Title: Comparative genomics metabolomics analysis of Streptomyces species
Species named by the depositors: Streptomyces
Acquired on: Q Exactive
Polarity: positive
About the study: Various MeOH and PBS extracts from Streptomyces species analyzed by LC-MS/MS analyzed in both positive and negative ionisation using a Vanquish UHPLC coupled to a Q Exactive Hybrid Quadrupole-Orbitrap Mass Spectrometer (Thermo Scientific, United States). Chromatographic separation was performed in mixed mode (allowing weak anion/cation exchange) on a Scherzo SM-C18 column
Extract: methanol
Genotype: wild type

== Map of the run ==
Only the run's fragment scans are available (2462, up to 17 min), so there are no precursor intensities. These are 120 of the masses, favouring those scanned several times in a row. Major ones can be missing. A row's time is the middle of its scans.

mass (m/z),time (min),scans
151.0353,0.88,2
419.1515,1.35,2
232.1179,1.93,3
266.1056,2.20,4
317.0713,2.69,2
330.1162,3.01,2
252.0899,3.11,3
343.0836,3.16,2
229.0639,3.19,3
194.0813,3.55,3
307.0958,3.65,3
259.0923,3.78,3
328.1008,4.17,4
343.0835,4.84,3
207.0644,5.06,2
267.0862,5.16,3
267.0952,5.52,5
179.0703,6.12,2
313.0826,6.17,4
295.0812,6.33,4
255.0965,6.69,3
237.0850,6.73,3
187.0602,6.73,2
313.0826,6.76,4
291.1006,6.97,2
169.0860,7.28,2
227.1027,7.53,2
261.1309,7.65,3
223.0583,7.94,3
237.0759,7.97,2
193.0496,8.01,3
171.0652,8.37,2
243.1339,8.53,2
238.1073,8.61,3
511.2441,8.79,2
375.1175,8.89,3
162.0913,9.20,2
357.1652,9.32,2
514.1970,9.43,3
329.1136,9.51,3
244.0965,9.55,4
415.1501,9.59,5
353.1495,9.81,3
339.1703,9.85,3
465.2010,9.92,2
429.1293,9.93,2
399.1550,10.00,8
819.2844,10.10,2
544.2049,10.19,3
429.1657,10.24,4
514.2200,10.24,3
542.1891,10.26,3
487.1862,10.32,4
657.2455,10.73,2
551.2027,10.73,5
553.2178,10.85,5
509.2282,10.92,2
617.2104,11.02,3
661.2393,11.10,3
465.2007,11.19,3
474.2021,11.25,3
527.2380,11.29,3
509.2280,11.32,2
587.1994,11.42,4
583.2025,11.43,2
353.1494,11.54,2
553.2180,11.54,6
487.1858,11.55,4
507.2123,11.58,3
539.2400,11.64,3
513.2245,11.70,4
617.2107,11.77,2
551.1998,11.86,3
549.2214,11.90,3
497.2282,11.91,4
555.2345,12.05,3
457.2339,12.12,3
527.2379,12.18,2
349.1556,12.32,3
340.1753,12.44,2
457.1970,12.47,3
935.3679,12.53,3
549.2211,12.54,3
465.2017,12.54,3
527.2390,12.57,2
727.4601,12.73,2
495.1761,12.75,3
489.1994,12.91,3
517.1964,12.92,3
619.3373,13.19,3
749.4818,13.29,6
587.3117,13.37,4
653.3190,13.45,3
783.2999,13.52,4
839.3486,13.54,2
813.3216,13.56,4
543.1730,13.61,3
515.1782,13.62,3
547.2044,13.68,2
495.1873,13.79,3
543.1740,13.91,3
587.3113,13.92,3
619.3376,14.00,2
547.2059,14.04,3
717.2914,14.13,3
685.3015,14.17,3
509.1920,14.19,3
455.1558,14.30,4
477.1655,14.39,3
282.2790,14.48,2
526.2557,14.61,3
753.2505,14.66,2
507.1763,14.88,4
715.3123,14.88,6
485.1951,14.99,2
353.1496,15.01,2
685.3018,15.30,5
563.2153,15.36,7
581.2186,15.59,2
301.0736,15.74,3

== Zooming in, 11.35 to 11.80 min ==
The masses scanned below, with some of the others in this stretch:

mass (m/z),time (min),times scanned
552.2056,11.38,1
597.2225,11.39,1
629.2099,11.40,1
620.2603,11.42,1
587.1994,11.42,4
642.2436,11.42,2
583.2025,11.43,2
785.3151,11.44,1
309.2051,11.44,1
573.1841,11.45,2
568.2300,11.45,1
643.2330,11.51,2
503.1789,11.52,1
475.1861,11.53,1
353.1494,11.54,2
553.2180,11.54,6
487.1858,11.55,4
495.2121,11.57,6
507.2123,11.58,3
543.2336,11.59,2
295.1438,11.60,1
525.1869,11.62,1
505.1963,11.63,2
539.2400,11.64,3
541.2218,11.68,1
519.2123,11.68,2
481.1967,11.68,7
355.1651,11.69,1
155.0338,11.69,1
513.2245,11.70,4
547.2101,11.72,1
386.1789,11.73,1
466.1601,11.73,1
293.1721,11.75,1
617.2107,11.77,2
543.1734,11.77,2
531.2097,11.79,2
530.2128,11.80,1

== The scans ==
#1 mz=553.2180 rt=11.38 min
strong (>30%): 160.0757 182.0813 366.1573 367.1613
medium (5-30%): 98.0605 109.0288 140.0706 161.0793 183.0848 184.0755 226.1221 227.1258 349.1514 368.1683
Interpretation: By mass alone: 160.0757 C10H10NO+, 140.0706 C7H10NO2+, 109.0288 C6H5O2+, 98.0605 C5H8NO+. No formula scored well. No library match.

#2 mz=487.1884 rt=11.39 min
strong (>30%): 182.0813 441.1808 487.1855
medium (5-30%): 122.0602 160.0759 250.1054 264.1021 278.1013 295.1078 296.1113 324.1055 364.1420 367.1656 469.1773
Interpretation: By mass alone: 122.0602 C7H8NO+. No formula scored well. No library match.

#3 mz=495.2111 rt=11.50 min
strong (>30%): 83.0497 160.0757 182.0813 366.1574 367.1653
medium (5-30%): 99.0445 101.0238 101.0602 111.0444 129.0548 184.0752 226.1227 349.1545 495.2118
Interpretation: Ion formula C27H31N2O7+; adduct and structure open. Estimated probability 0.99.
Peak assignments:
m/z 495.2118 precursor
m/z 367.1653 C21H23N2O4+
m/z 366.1574 C21H22N2O4+•
m/z 349.1545 C21H21N2O3+
m/z 226.1227 C15H16NO+
m/z 184.0752 C12H10NO+
m/z 182.0813 C9H12NO3+
m/z 160.0757 C10H10NO+
m/z 129.0548 C6H9O3+
m/z 111.0444 C6H7O2+
m/z 101.0602 C5H9O2+
m/z 101.0238 C4H5O3+
m/z 99.0445 C5H7O2+
m/z 83.0497 C5H7O+

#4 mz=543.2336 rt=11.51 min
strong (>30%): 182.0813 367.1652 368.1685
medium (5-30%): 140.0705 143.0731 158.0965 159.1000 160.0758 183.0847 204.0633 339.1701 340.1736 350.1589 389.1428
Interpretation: By mass alone: 158.0965 C11H12N+, 140.0705 C7H10NO2+. No formula scored well. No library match.

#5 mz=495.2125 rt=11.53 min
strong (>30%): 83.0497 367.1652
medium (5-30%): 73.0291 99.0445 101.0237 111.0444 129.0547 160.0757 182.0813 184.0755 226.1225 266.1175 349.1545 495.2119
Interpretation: Ion formula C27H31N2O7+; adduct and structure open. Estimated probability 0.99.
Peak assignments:
m/z 495.2119 precursor
m/z 367.1652 C21H23N2O4+
m/z 349.1545 C21H21N2O3+
m/z 266.1175 C17H16NO2+
m/z 226.1225 C15H16NO+
m/z 184.0755 C12H10NO+
m/z 182.0813 C9H12NO3+
m/z 160.0757 C10H10NO+
m/z 129.0547 C6H9O3+
m/z 111.0444 C6H7O2+
m/z 101.0237 C4H5O3+
m/z 99.0445 C5H7O2+
m/z 83.0497 C5H7O+
m/z 73.0291 C3H5O2+

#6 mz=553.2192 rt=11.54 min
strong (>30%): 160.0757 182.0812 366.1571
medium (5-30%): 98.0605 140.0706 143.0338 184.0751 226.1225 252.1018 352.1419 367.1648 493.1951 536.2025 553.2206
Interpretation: By mass alone: 160.0757 C10H10NO+, 140.0706 C7H10NO2+, 98.0605 C5H8NO+. No formula scored well. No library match.

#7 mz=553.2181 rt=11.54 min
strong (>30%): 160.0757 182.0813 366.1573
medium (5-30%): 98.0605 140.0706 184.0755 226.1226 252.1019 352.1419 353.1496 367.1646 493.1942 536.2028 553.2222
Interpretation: By mass alone: 160.0757 C10H10NO+, 140.0706 C7H10NO2+, 98.0605 C5H8NO+. No formula scored well. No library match.

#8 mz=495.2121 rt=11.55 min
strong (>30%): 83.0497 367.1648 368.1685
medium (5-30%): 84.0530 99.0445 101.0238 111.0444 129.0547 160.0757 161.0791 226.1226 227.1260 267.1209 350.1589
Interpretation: Ion formula C27H31N2O7+; adduct and structure open. This scan alone may not settle the call.

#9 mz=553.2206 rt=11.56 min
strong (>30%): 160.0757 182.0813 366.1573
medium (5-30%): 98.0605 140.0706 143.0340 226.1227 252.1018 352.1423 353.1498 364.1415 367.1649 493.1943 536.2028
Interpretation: By mass alone: 160.0757 C10H10NO+, 143.0340 C6H7O4+, 140.0706 C7H10NO2+, 98.0605 C5H8NO+. No formula scored well. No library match.

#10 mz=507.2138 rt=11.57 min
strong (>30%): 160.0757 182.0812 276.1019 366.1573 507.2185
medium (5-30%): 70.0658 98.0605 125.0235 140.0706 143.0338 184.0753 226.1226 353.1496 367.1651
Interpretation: By mass alone: 160.0757 C10H10NO+, 140.0706 C7H10NO2+, 125.0235 C6H5O3+, 98.0605 C5H8NO+. No formula scored well. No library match.

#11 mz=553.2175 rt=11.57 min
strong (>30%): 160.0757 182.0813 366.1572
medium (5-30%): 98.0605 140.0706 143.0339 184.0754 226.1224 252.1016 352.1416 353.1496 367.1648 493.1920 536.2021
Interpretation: By mass alone: 160.0757 C10H10NO+, 143.0339 C6H7O4+, 140.0706 C7H10NO2+, 98.0605 C5H8NO+. No formula scored well. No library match.

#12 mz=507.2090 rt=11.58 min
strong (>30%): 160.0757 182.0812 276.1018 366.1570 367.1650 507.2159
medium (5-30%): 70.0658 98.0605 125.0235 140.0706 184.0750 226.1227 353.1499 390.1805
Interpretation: Ion formula probably C23H31N4O9+. This ion alone may not settle the call. Estimated probability 0.79.
Peak assignments:
m/z 390.1805 C20H26N2O6+•
m/z 367.1650 C21H23N2O4+
m/z 353.1499 C20H21N2O4+
m/z 276.1018 C18H14NO2+
m/z 226.1227 C15H16NO+
m/z 184.0750 C10H8N4+•
m/z 182.0812 C9H12NO3+
m/z 160.0757 C10H10NO+
m/z 140.0706 C7H10NO2+
m/z 125.0235 C6H5O3+
m/z 98.0605 C5H8NO+
m/z 70.0658 C4H8N+

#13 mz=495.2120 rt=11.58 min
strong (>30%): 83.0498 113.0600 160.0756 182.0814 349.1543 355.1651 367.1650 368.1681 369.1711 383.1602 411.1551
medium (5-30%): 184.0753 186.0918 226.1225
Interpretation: Ion formula probably C27H31N2O7+. Estimated probability 0.65.
Peak assignments:
m/z 411.1551 C22H23N2O6+ loss of C5H8O
m/z 383.1602 C21H23N2O5+
m/z 369.1711 C22H25O5+
m/z 367.1650 C21H23N2O4+
m/z 355.1651 C20H23N2O4+
m/z 226.1225 C15H16NO+
m/z 186.0918 C12H12NO+
m/z 184.0753 C12H10NO+
m/z 182.0814 C9H12NO3+
m/z 160.0756 C10H10NO+
m/z 113.0600 C6H9O2+
m/z 83.0498 C5H7O+

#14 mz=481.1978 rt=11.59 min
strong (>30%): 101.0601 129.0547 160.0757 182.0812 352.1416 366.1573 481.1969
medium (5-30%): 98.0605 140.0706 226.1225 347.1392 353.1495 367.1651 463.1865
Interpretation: Ion formula probably C26H29N2O7+. Estimated probability 0.65.
Peak assignments:
m/z 481.1969 precursor
m/z 463.1865 C26H27N2O6+ loss of H2O
m/z 367.1651 C21H23N2O4+
m/z 366.1573 C21H22N2O4+•
m/z 353.1495 C20H21N2O4+
m/z 352.1416 C20H20N2O4+•
m/z 347.1392 C21H19N2O3+
m/z 226.1225 C15H16NO+
m/z 182.0812 C9H12NO3+
m/z 160.0757 C10H10NO+
m/z 140.0706 C7H10NO2+
m/z 129.0547 C6H9O3+
m/z 101.0601 C5H9O2+
m/z 98.0605 C5H8NO+

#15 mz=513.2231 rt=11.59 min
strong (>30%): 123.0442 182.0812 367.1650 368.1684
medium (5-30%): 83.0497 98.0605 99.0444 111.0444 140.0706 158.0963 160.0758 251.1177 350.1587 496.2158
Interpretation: Losses from the precursor: C6H10O4 to 367.1650. By mass alone: 160.0758 C10H10NO+, 158.0963 C11H12N+, 140.0706 C7H10NO2+, 123.0442 C7H7O2+, 111.0444 C6H7O2+, 99.0444 C5H7O2+, 98.0605 C5H8NO+, 83.0497 C5H7O+. No formula scored well. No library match.

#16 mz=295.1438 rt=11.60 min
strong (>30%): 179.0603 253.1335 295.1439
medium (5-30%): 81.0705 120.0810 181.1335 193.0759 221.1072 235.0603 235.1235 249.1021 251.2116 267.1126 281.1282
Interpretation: C18H19N2O2+; most likely C18H18N2O2 as [M+H]+. No structure assigned. Estimated probability 0.82.
Peak assignments:
m/z 295.1439 precursor
m/z 281.1282 C17H17N2O2+ loss of CH2
m/z 267.1126 C16H15N2O2+ loss of C2H4
m/z 253.1335 C16H17N2O+ loss of C2H2O
m/z 249.1021 C16H13N2O+ loss of C2H6O
m/z 235.1235 C16H15N2+ loss of C2H4O2
m/z 221.1072 C15H13N2+ loss of C3H6O2
m/z 193.0759 C13H9N2+
m/z 179.0603 C12H7N2+
m/z 120.0810 C8H10N+
m/z 81.0705 C6H9+

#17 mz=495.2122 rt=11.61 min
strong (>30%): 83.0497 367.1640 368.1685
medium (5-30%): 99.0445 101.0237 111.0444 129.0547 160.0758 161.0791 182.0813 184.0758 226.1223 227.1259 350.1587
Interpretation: Ion formula C27H31N2O7+; adduct and structure open. This scan alone may not settle the call. Estimated probability 0.97.
Peak assignments:
m/z 367.1640 C18H25NO7+•
m/z 226.1223 C15H16NO+
m/z 184.0758 C12H10NO+
m/z 182.0813 C9H12NO3+
m/z 160.0758 C10H10NO+
m/z 129.0547 C6H9O3+
m/z 111.0444 C6H7O2+
m/z 101.0237 C4H5O3+
m/z 99.0445 C5H7O2+
m/z 83.0497 C5H7O+

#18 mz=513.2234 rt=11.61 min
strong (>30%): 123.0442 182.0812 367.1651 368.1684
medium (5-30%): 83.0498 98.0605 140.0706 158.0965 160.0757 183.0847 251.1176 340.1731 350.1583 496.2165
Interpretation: By mass alone: 160.0757 C10H10NO+, 158.0965 C11H12N+, 140.0706 C7H10NO2+, 123.0442 C7H7O2+, 98.0605 C5H8NO+, 83.0498 C5H7O+. No formula scored well. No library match.

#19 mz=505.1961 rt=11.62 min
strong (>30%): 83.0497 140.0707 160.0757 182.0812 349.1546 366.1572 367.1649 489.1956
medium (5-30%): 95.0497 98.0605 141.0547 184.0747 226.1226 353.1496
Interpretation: By mass alone: 160.0757 C10H10NO+, 141.0547 C7H9O3+, 140.0707 C7H10NO2+, 98.0605 C5H8NO+, 95.0497 C6H7O+, 83.0497 C5H7O+. No formula scored well. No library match.

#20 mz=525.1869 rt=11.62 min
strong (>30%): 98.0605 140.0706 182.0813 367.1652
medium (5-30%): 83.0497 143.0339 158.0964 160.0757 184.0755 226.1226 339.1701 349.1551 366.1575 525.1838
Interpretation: Losses from the precursor: C6H8O6 to 349.1551. Ranked ion formulas (unconfirmed): C27H29N2O9+, score 0.81. If right, neutral C27H28N2O9, [M+H]+. Assuming C27H29N2O9+: assigned product ions: 367.1652 C21H23N2O4+, 349.1551 C21H21N2O3+, 339.1701 C20H23N2O3+, 226.1226 C15H16NO+, 184.0755 C12H10NO+, 182.0813 C9H12NO3+, 160.0757 C10H10NO+, 158.0964 C11H12N+, 143.0339 C6H7O4+, 140.0706 C7H10NO2+, 98.0605 C5H8NO+, 83.0497 C5H7O+. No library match.

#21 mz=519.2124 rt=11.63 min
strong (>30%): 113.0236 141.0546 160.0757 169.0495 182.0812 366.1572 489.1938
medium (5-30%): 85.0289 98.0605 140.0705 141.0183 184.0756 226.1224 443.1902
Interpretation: Ranked ion formulas (unconfirmed): C29H31N2O7+, score 0.62. If right, neutral C29H30N2O7, [M+H]+. Assuming C29H31N2O7+: assigned ions: 226.1224 C15H16NO+, 184.0756 C12H10NO+, 182.0812 C9H12NO3+, 169.0495 C8H9O4+, 160.0757 C10H10NO+, 141.0546 C7H9O3+, 141.0183 C6H5O4+, 140.0705 C7H10NO2+, 113.0236 C5H5O3+, 98.0605 C5H8NO+, 85.0289 C4H5O2+. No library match.

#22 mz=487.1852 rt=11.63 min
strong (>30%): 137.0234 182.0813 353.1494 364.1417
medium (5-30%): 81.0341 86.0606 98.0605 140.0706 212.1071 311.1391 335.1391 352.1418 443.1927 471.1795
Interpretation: By mass alone: 140.0706 C7H10NO2+, 137.0234 C7H5O3+, 98.0605 C5H8NO+, 86.0606 C4H8NO+, 81.0341 C5H5O+. No formula scored well. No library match.

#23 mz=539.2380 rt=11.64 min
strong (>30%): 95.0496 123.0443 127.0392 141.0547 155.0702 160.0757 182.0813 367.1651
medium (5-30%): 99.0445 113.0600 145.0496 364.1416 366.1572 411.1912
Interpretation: By mass alone: 160.0757 C10H10NO+, 155.0702 C8H11O3+, 145.0496 C6H9O4+, 141.0547 C7H9O3+, 127.0392 C6H7O3+, 123.0443 C7H7O2+, 113.0600 C6H9O2+, 99.0445 C5H7O2+, 95.0496 C6H7O+. Ranked ion formulas (unconfirmed): C21H39N4O10S+, score 0.17. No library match.

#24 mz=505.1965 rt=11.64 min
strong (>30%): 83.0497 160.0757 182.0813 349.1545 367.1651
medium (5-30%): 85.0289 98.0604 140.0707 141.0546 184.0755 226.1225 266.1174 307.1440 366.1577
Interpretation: Ion formula probably C23H34N2NaO7S+. This ion alone may not settle the call. Estimated probability 0.56.
Peak assignments:
m/z 367.1651 C21H23N2O4+
m/z 366.1577 C21H22N2O4+•
m/z 349.1545 C21H21N2O3+
m/z 266.1174 C17H16NO2+
m/z 226.1225 C15H16NO+
m/z 184.0755 C12H10NO+
m/z 182.0813 C9H12NO3+
m/z 160.0757 C10H10NO+
m/z 141.0546 C7H9O3+
m/z 140.0707 C7H10NO2+
m/z 98.0604 C5H8NO+
m/z 85.0289 C4H5O2+
m/z 83.0497 C5H7O+

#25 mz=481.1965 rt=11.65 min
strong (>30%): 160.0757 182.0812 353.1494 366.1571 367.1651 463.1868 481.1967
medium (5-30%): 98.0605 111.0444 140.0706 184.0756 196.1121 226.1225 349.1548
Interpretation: Ion formula probably C26H29N2O7+. Estimated probability 0.65.
Peak assignments:
m/z 481.1967 precursor
m/z 463.1868 C26H27N2O6+ loss of H2O
m/z 367.1651 C21H23N2O4+
m/z 366.1571 C21H22N2O4+•
m/z 353.1494 C20H21N2O4+
m/z 349.1548 C21H21N2O3+
m/z 226.1225 C15H16NO+
m/z 196.1121 C14H14N+
m/z 184.0756 C12H10NO+
m/z 182.0812 C9H12NO3+
m/z 160.0757 C10H10NO+
m/z 140.0706 C7H10NO2+
m/z 111.0444 C6H7O2+
m/z 98.0605 C5H8NO+

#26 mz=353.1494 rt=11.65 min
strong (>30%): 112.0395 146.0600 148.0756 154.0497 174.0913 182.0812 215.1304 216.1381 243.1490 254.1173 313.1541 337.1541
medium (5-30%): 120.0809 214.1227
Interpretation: Likely calcium adduct ion: CaC14H25N4O4+. Estimated probability 0.61.

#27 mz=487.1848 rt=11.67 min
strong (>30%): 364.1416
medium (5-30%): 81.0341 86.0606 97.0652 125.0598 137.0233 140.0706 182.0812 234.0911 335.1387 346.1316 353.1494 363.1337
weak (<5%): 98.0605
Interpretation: By mass alone: 140.0706 C7H10NO2+, 137.0233 C7H5O3+, 125.0598 C7H9O2+, 97.0652 C6H9O+, 86.0606 C4H8NO+, 81.0341 C5H5O+. No formula scored well. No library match.

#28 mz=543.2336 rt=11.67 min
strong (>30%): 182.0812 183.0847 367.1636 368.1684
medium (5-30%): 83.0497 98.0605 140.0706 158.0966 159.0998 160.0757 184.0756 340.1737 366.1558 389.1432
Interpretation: By mass alone: 160.0757 C10H10NO+, 158.0966 C11H12N+, 140.0706 C7H10NO2+, 98.0605 C5H8NO+, 83.0497 C5H7O+. No formula scored well. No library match.

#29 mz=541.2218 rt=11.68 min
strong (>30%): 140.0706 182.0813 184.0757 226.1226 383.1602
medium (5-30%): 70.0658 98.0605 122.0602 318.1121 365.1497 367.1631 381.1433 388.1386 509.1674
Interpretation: By mass alone: 140.0706 C7H10NO2+, 122.0602 C7H8NO+, 98.0605 C5H8NO+. No formula scored well. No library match.

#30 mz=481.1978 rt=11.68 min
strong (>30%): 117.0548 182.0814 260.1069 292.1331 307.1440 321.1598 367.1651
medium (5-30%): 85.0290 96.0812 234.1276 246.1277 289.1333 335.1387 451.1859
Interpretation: By mass alone: 117.0548 C5H9O3+, 96.0812 C6H10N+, 85.0290 C4H5O2+. No formula scored well. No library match.

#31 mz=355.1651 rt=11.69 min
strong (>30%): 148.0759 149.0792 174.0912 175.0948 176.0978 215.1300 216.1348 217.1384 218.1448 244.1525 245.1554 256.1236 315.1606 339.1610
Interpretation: Ion formula probably C20H23N2O4+. The call may need more than this one scan.

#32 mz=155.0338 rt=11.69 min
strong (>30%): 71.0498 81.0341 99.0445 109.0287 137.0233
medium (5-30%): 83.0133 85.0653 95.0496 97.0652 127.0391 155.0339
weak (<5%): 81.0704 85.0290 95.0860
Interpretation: Level 2: patulin | C7H6O4 | [M+H]+ | O=C1C=C2C(=CCOC2O)O1. Class: Organoheterocyclic compounds / Pyrans.
Peak assignments:
m/z 155.0339 precursor
m/z 137.0233 C7H5O3+ loss of H2O
m/z 127.0391 C6H7O3+ loss of CO
m/z 109.0287 C6H5O2+ loss of CH2O2
m/z 99.0445 C5H7O2+ loss of C2O2
m/z 85.0290 C4H5O2+ loss of C3H2O2
m/z 83.0133 C4H3O2+ loss of C3H4O2
m/z 81.0341 C5H5O+ loss of C2H2O3
m/z 71.0498 C4H7O+ loss of C3O3

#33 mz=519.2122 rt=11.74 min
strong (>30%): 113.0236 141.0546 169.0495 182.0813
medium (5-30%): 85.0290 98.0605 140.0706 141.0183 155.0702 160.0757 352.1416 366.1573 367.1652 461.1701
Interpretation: By mass alone: 160.0757 C10H10NO+, 155.0702 C8H11O3+, 141.0546 C7H9O3+, 141.0183 C6H5O4+, 140.0706 C7H10NO2+, 113.0236 C5H5O3+, 98.0605 C5H8NO+, 85.0290 C4H5O2+. Ranked ion formulas (unconfirmed): C29H31N2O7+, score 0.44. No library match.

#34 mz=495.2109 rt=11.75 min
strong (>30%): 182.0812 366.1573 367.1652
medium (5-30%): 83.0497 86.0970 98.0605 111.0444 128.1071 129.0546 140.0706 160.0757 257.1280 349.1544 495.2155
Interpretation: Losses from the precursor: C6H10O4 to 349.1544. By mass alone: 160.0757 C10H10NO+, 140.0706 C7H10NO2+, 129.0546 C6H9O3+, 128.1071 C7H14NO+, 111.0444 C6H7O2+, 98.0605 C5H8NO+, 86.0970 C5H12N+, 83.0497 C5H7O+. No formula scored well. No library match.

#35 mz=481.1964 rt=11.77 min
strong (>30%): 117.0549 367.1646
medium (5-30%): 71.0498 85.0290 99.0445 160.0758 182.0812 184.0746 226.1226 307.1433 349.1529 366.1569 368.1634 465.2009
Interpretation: By mass alone: 160.0758 C10H10NO+, 117.0549 C5H9O3+, 99.0445 C5H7O2+, 85.0290 C4H5O2+. No formula scored well. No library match.

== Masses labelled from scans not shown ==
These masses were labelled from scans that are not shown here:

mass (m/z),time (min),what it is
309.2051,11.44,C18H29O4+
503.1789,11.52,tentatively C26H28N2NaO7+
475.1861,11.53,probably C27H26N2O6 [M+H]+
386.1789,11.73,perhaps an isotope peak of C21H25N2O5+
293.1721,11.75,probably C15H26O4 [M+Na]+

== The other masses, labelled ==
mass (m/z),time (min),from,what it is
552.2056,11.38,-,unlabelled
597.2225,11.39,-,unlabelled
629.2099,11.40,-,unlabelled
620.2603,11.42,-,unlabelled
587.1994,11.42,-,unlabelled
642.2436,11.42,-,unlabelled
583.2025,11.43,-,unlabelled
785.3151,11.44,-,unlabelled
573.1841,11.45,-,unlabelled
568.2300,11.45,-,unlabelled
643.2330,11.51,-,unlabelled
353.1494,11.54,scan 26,probably a calcium adduct ion
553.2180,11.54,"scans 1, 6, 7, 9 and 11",unlabelled
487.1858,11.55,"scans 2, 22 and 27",unlabelled
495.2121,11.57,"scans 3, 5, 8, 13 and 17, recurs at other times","C27H31N2O7+ (perhaps background, or a peak's tail)"
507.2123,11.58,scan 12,tentatively C23H31N4O9+
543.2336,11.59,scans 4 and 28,unlabelled
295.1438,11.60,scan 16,probably C18H18N2O2 [M+H]+
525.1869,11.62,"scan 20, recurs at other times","unlabelled (perhaps background, or a peak's tail)"
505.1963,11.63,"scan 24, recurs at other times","tentatively C23H34N2NaO7S+ (perhaps background, or a peak's tail)"
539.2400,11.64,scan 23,unlabelled
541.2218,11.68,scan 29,unlabelled
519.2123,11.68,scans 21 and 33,unlabelled
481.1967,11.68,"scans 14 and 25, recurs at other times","tentatively C26H29N2O7+ (perhaps background, or a peak's tail)"
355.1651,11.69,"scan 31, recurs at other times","tentatively C20H23N2O4+ (perhaps background, or a peak's tail)"
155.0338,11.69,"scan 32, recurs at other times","putatively patulin, C7H6O4 [M+H]+ (perhaps background, or a peak's tail)"
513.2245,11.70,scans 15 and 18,unlabelled
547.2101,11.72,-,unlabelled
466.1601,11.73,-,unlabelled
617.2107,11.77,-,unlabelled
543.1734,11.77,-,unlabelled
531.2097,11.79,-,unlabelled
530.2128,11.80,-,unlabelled